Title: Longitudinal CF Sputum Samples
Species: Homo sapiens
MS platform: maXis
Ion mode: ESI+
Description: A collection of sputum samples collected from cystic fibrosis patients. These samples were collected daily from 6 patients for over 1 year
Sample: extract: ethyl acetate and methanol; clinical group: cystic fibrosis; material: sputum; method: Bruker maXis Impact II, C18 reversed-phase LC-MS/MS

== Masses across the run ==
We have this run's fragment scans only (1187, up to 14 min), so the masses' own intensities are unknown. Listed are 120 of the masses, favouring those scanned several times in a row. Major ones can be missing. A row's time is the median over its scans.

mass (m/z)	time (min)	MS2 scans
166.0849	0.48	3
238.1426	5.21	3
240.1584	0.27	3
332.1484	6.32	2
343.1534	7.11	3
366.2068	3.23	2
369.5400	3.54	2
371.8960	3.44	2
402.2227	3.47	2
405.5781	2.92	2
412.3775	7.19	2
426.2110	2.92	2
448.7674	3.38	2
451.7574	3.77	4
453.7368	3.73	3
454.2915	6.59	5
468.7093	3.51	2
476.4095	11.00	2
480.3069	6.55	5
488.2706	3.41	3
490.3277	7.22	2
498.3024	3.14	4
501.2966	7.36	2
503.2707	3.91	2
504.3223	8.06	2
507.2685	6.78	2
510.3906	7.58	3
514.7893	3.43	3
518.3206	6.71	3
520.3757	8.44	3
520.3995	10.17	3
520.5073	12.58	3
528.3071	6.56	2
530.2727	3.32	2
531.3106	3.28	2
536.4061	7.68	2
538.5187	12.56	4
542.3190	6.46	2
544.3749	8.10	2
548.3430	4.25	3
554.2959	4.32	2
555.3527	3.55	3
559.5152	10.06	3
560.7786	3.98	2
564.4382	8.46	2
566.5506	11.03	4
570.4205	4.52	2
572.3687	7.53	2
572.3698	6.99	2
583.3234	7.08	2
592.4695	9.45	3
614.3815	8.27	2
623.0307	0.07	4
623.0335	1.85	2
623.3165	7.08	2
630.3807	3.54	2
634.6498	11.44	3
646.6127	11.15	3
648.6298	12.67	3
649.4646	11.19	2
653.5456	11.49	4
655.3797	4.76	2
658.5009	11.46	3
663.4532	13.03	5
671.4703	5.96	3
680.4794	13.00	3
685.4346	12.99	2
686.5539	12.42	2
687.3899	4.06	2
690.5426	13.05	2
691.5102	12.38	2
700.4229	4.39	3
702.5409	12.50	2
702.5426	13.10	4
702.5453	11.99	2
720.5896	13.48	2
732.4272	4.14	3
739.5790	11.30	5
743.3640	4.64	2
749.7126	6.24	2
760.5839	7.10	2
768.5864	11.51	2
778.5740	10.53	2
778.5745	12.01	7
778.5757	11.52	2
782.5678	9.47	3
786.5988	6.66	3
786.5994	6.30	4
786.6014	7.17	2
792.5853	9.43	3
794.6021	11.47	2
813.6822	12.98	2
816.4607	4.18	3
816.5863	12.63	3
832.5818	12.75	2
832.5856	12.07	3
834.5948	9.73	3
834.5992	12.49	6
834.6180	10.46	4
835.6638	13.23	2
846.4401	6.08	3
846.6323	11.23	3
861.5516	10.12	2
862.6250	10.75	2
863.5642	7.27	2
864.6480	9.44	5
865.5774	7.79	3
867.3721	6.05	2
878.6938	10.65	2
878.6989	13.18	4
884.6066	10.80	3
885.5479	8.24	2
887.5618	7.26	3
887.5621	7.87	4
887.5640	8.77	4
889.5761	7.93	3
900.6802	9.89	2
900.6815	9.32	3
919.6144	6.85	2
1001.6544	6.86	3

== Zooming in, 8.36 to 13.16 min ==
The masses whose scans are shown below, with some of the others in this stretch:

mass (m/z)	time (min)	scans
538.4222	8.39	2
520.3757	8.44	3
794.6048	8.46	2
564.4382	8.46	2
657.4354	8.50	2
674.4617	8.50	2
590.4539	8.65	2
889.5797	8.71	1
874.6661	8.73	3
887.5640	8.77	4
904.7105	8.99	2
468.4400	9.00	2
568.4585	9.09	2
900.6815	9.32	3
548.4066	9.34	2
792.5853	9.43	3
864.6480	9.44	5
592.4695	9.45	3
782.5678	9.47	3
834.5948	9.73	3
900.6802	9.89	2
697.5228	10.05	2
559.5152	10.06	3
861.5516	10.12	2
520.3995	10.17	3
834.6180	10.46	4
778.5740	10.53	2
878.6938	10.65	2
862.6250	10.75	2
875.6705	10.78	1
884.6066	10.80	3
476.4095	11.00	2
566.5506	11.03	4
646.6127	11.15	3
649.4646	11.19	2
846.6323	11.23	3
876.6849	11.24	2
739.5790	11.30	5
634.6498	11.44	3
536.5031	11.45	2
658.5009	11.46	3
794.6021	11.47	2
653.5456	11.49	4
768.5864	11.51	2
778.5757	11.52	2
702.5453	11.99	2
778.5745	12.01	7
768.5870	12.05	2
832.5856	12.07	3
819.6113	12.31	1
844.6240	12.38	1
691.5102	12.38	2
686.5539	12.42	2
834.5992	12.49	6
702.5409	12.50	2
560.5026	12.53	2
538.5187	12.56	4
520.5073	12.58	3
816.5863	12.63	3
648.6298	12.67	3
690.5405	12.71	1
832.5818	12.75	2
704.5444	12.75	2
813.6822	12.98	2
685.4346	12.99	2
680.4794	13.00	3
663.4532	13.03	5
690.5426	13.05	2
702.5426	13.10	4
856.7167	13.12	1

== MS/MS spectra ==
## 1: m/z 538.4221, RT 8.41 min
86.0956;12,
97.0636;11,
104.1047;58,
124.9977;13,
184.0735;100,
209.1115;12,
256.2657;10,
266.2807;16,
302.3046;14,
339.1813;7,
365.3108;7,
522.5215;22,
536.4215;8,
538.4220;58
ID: Composition C28H61NO6P+; not identified further.

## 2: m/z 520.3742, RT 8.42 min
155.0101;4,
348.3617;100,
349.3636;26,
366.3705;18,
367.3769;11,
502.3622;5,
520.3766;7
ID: Best ion formula, uncertain: C27H55NO6P+. This scan alone may not settle the call.

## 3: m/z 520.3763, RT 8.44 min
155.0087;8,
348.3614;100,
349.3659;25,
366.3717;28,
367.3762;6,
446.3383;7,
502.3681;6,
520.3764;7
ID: Probably LPE O-22:2, C27H54NO6P, as [M+H]+. Confidence 0.89.
Assigned peaks:
  m/z 520.3764 C27H55NO6P+ precursor
  m/z 366.3717 C24H48NO+
  m/z 348.3614 C24H46N+
  m/z 155.0087 C3H8O5P+

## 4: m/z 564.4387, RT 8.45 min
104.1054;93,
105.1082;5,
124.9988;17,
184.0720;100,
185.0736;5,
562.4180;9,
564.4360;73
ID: Tentatively the lipid LPC O-22:1 (C30H62NO6P, [M+H]+). Confidence 0.94.
Assigned peaks:
  m/z 564.4360 C30H63NO6P+ precursor
  m/z 124.9988 C2H6O4P+
  m/z 104.1054 C5H14NO+

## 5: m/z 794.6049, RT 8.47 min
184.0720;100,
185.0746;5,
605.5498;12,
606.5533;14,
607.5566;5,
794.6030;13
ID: Tentatively the lipid PC O-38:5 (C46H84NO7P, [M+H]+). This scan alone may not settle the call. Confidence 0.67.
Assigned peaks:
  m/z 794.6030 C46H85NO7P+ precursor
  m/z 605.5498 C42H71NO+•

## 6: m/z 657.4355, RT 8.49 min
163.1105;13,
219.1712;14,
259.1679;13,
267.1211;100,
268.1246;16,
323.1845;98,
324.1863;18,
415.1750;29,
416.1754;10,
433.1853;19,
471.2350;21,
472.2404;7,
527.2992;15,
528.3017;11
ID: Best ion formula, uncertain: C39H61O8+. This scan alone may not settle the call.

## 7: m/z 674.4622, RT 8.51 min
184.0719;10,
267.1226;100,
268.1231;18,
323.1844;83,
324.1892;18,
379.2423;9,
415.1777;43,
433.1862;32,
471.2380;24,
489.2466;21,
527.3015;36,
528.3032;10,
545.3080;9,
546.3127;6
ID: Best ion formula, uncertain: C39H64NO8+. Confidence 0.78.
Assigned peaks:
  m/z 545.3080 C31H45O8+
  m/z 489.2466 C27H37O8+
  m/z 323.1844 C21H25NO2+•
  m/z 267.1226 C17H17NO2+•

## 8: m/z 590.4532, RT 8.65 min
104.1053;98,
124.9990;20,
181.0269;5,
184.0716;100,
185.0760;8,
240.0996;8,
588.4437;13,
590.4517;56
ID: Tentatively the lipid LPC O-24:2 (C32H64NO6P, [M+H]+). This scan alone may not settle the call. Confidence 0.54.
Assigned peaks:
  m/z 590.4517 C32H65NO6P+ precursor
  m/z 124.9990 C2H6O4P+
  m/z 104.1053 C5H14NO+

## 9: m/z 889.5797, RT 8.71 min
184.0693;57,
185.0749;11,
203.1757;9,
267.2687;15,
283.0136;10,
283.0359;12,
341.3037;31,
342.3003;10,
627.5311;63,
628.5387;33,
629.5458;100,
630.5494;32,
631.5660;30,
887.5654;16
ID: Likely formula C47H85O13P ([M+H]+, ion C47H86O13P+). Confidence 0.75.
Assigned peaks:
  m/z 629.5458 C41H73O4+
  m/z 628.5387 C41H72O4+•
  m/z 627.5311 C41H71O4+
  m/z 341.3037 C21H41O3+
  m/z 283.0136 C15H8O4P+

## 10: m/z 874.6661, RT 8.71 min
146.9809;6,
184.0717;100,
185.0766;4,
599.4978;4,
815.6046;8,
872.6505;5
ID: Tentatively the lipid PC O-44:7 (C52H92NO7P, [M+H]+). This scan alone may not settle the call. Confidence 0.69.
Assigned peaks:
  m/z 599.4978 C39H67O4+

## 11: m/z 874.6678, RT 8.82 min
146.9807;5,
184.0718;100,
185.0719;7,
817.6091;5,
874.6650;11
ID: Likely formula C52H92NO7P ([M+H]+, ion C52H93NO7P+). This scan alone may not settle the call. Confidence 0.73.

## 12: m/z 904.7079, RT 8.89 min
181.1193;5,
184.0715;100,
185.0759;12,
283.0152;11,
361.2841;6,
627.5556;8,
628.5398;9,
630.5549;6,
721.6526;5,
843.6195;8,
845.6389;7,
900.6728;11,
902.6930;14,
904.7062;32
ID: Tentatively the lipid PC O-46:7 (C54H96NO7P, [M+H]+). The selected precursor is its M+2 isotope peak. Confidence 0.53.

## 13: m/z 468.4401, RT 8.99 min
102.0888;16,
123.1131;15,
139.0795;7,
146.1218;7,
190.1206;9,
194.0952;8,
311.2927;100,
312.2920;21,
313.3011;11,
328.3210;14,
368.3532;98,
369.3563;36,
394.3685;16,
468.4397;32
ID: Composition C29H58NO3+; not identified further. This scan alone may not settle the call.

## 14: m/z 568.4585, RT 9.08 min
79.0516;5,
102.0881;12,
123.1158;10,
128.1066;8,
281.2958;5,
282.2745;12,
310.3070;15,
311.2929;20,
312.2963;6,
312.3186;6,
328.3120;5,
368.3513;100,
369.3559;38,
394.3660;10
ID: Likely formula C33H61NO6 ([M+H]+, ion C33H62NO6+).

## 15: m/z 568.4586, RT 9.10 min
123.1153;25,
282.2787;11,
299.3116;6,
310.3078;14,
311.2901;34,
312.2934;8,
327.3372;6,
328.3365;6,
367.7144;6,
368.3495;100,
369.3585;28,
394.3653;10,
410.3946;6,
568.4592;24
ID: Likely formula C33H61NO6 ([M+H]+, ion C33H62NO6+). This scan alone may not settle the call. Confidence 0.72.
Structure candidates for C33H61NO6 [M+H]+, most likely first:
  CCCCCCCCCCCCCCCCCC(=O)OCCN1C(C)(C)CC(OC(=O)CCC(=O)O)CC1(C)C (in silico), p=16%
  not listed, p=84%
Assigned peaks:
  m/z 568.4592 C33H62NO6+ precursor
  m/z 410.3946 C26H52NO2+
  m/z 394.3653 C25H48NO2+
  m/z 368.3495 C23H46NO2+
  m/z 310.3078 C20H40NO+
  m/z 123.1153 C9H15+

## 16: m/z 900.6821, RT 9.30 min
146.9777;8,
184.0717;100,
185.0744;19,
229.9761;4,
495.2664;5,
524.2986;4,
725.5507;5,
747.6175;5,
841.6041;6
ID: Tentatively the lipid PC O-46:8 (C54H94NO7P, [M+H]+). This scan alone may not settle the call. Confidence 0.69.
Assigned peaks:
  m/z 841.6041 C51H86O7P+ loss of C3H9N

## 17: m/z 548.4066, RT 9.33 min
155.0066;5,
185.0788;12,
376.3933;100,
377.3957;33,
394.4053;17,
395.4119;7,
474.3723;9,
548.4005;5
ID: Best ion formula, uncertain: C29H59NO6P+. This scan alone may not settle the call.

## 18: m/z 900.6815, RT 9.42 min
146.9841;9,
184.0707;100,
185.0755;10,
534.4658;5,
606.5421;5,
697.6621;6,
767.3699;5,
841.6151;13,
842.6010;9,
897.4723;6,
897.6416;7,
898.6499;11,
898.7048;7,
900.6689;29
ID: Best ion formula, uncertain: C54H95NO7P+. This scan alone may not settle the call. Confidence 0.74.
Assigned peaks:
  m/z 900.6689 C54H95NO7P+ precursor
  m/z 842.6010 C50H85NO7P+ loss of C4H10
  m/z 606.5421 C38H72NO4+

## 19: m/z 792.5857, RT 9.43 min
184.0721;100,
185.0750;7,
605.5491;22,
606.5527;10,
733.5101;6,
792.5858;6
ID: Formula: undetermined. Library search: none. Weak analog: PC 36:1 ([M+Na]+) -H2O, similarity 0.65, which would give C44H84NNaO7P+.

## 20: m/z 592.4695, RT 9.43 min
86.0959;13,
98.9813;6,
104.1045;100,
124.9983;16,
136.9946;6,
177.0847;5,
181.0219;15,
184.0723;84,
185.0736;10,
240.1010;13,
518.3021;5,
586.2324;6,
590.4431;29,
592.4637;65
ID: Composition C32H67NO6P+; not identified further. This scan alone may not settle the call.

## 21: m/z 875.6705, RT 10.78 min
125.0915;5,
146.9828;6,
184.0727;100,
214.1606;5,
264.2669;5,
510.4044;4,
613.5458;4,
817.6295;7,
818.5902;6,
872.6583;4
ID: Tentatively the lipid PC O-44:7 (C52H92NO7P, [M+H]+). The selected precursor is its M+1 isotope peak. Confidence 0.67.

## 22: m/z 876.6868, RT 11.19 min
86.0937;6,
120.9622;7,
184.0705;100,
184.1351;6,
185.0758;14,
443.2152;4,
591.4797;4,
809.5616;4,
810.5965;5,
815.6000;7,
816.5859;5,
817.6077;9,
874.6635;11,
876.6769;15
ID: Composition C52H95NO7P+; not identified further. This scan alone may not settle the call.

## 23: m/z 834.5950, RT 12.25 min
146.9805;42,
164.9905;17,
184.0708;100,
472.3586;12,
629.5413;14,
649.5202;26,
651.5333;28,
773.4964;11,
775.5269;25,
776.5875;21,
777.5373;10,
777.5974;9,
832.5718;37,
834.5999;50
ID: Composition C48H85NO8P+; not identified further. This scan alone may not settle the call.

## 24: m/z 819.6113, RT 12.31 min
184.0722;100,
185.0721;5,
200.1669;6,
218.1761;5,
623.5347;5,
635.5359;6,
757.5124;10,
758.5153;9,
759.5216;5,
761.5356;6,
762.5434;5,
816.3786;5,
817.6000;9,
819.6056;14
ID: Tentatively the lipid PC O-40:7 (C48H84NO7P, [M+H]+). The selected precursor is its M+1 isotope peak. Confidence 0.54.

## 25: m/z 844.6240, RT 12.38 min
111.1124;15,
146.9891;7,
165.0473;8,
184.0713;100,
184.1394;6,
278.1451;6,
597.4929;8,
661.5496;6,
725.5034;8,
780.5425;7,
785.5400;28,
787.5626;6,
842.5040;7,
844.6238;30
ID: Tentatively the lipid PC O-42:8 (C50H86NO7P, [M+H]+). This scan alone may not settle the call. Confidence 0.62.
Assigned peaks:
  m/z 844.6238 C50H87NO7P+ precursor
  m/z 785.5400 C47H78O7P+ loss of C3H9N

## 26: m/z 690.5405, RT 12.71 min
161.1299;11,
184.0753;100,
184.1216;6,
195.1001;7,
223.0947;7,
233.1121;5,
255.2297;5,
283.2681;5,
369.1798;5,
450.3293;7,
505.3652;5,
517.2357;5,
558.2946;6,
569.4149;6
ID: Best ion formula, uncertain: C38H77NO7P+.

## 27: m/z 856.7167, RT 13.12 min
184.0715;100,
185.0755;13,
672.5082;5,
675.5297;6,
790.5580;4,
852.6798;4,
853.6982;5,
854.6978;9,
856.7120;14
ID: Tentatively the lipid PC O-42:2 (C50H98NO7P, [M+H]+). This scan alone may not settle the call. Confidence 0.69.
Assigned peaks:
  m/z 856.7120 C50H99NO7P+ precursor
  m/z 675.5297 C38H76O7P+

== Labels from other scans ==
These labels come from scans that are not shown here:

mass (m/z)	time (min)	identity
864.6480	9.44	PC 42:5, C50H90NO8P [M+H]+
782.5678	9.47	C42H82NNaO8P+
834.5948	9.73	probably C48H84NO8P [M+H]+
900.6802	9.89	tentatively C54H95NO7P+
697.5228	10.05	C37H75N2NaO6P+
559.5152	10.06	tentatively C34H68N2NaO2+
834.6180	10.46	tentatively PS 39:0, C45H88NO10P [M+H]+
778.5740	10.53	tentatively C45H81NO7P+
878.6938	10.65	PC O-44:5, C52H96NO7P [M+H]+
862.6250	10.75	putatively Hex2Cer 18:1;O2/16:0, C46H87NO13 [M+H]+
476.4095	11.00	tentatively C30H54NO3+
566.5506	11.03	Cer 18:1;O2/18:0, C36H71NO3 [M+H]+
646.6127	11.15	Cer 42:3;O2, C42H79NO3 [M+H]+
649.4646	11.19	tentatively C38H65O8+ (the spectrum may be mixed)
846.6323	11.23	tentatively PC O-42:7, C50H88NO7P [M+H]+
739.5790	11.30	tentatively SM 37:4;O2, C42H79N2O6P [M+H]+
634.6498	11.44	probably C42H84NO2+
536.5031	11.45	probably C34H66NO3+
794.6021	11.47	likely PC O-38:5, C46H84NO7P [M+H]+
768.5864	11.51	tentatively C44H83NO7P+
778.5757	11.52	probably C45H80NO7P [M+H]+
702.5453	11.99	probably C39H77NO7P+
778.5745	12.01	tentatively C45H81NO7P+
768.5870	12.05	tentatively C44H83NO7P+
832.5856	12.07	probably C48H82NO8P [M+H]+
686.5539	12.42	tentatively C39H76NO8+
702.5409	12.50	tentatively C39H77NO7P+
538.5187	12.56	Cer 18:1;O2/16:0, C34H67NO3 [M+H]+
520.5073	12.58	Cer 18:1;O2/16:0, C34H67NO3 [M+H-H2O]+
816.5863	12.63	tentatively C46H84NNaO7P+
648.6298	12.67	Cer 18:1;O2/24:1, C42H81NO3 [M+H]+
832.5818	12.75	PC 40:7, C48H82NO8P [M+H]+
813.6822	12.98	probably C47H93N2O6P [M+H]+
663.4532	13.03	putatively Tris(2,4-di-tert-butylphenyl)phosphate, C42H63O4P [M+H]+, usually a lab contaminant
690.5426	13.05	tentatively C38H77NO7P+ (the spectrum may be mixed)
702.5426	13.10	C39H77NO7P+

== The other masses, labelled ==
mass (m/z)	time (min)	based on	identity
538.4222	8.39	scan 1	probably C28H61NO6P+
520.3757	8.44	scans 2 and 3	likely LPE O-22:2, C27H54NO6P [M+H]+
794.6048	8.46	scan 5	tentatively PC O-38:5, C46H84NO7P [M+H]+
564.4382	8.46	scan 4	tentatively LPC O-22:1, C30H62NO6P [M+H]+
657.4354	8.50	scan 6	tentatively C39H61O8+
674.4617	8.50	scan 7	tentatively C39H64NO8+
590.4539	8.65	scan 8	tentatively LPC O-24:2, C32H64NO6P [M+H]+
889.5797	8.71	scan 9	probably C47H85O13P [M+H]+
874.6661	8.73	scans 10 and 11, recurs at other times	tentatively PC O-44:7, C52H92NO7P [M+H]+ (perhaps background, or a peak's tail)
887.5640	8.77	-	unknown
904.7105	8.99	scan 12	perhaps an isotope peak of C54H97NO7P+
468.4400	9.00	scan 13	probably C29H58NO3+
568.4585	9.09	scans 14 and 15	probably C33H61NO6 [M+H]+
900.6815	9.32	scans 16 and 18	tentatively PC O-46:8, C54H94NO7P [M+H]+
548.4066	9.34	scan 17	tentatively C29H59NO6P+
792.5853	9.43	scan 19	unknown
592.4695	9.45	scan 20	probably C32H67NO6P+
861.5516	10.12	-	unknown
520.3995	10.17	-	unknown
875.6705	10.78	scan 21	perhaps an isotope peak of C52H93NO7P+
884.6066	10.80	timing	probably [M+Na]+ of the molecule that gives 862.6250 (putatively Hex2Cer 18:1;O2/16:0)
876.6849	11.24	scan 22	probably C52H95NO7P+
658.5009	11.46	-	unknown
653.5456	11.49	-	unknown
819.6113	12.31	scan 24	perhaps an isotope peak of C48H85NO7P+
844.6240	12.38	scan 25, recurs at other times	tentatively PC O-42:8, C50H86NO7P [M+H]+ (perhaps background, or a peak's tail)
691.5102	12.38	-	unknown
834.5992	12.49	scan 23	probably C48H85NO8P+
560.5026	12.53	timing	probably [M+Na]+ of the molecule that gives 538.5187 (Cer 18:1;O2/16:0)
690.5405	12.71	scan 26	tentatively C38H77NO7P+
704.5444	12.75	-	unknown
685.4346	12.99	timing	probably [M+Na]+ of the molecule that gives 663.4532 (putatively Tris(2,4-di-tert-butylphenyl)phosphate), usually a lab contaminant
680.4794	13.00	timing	probably [M+NH4]+ of the molecule that gives 663.4532 (putatively Tris(2,4-di-tert-butylphenyl)phosphate), usually a lab contaminant
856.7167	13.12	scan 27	tentatively PC O-42:2, C50H98NO7P [M+H]+

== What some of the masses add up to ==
- At 10.75 min, 2 masses probably come from one molecule, putatively Hex2Cer 18:1;O2/16:0 (C46H87NO13): 862.6250 [M+H]+ and 884.6066 [M+Na]+.
- At 12.56 min, 2 masses probably come from one molecule, Cer 18:1;O2/16:0 (C34H67NO3): 538.5187 [M+H]+ and 560.5026 [M+Na]+.
- At 13.03 min, 3 masses probably come from one molecule, putatively Tris(2,4-di-tert-butylphenyl)phosphate (C42H63O4P), usually a lab contaminant: 663.4532 [M+H]+, 685.4346 [M+Na]+ and 680.4794 [M+NH4]+.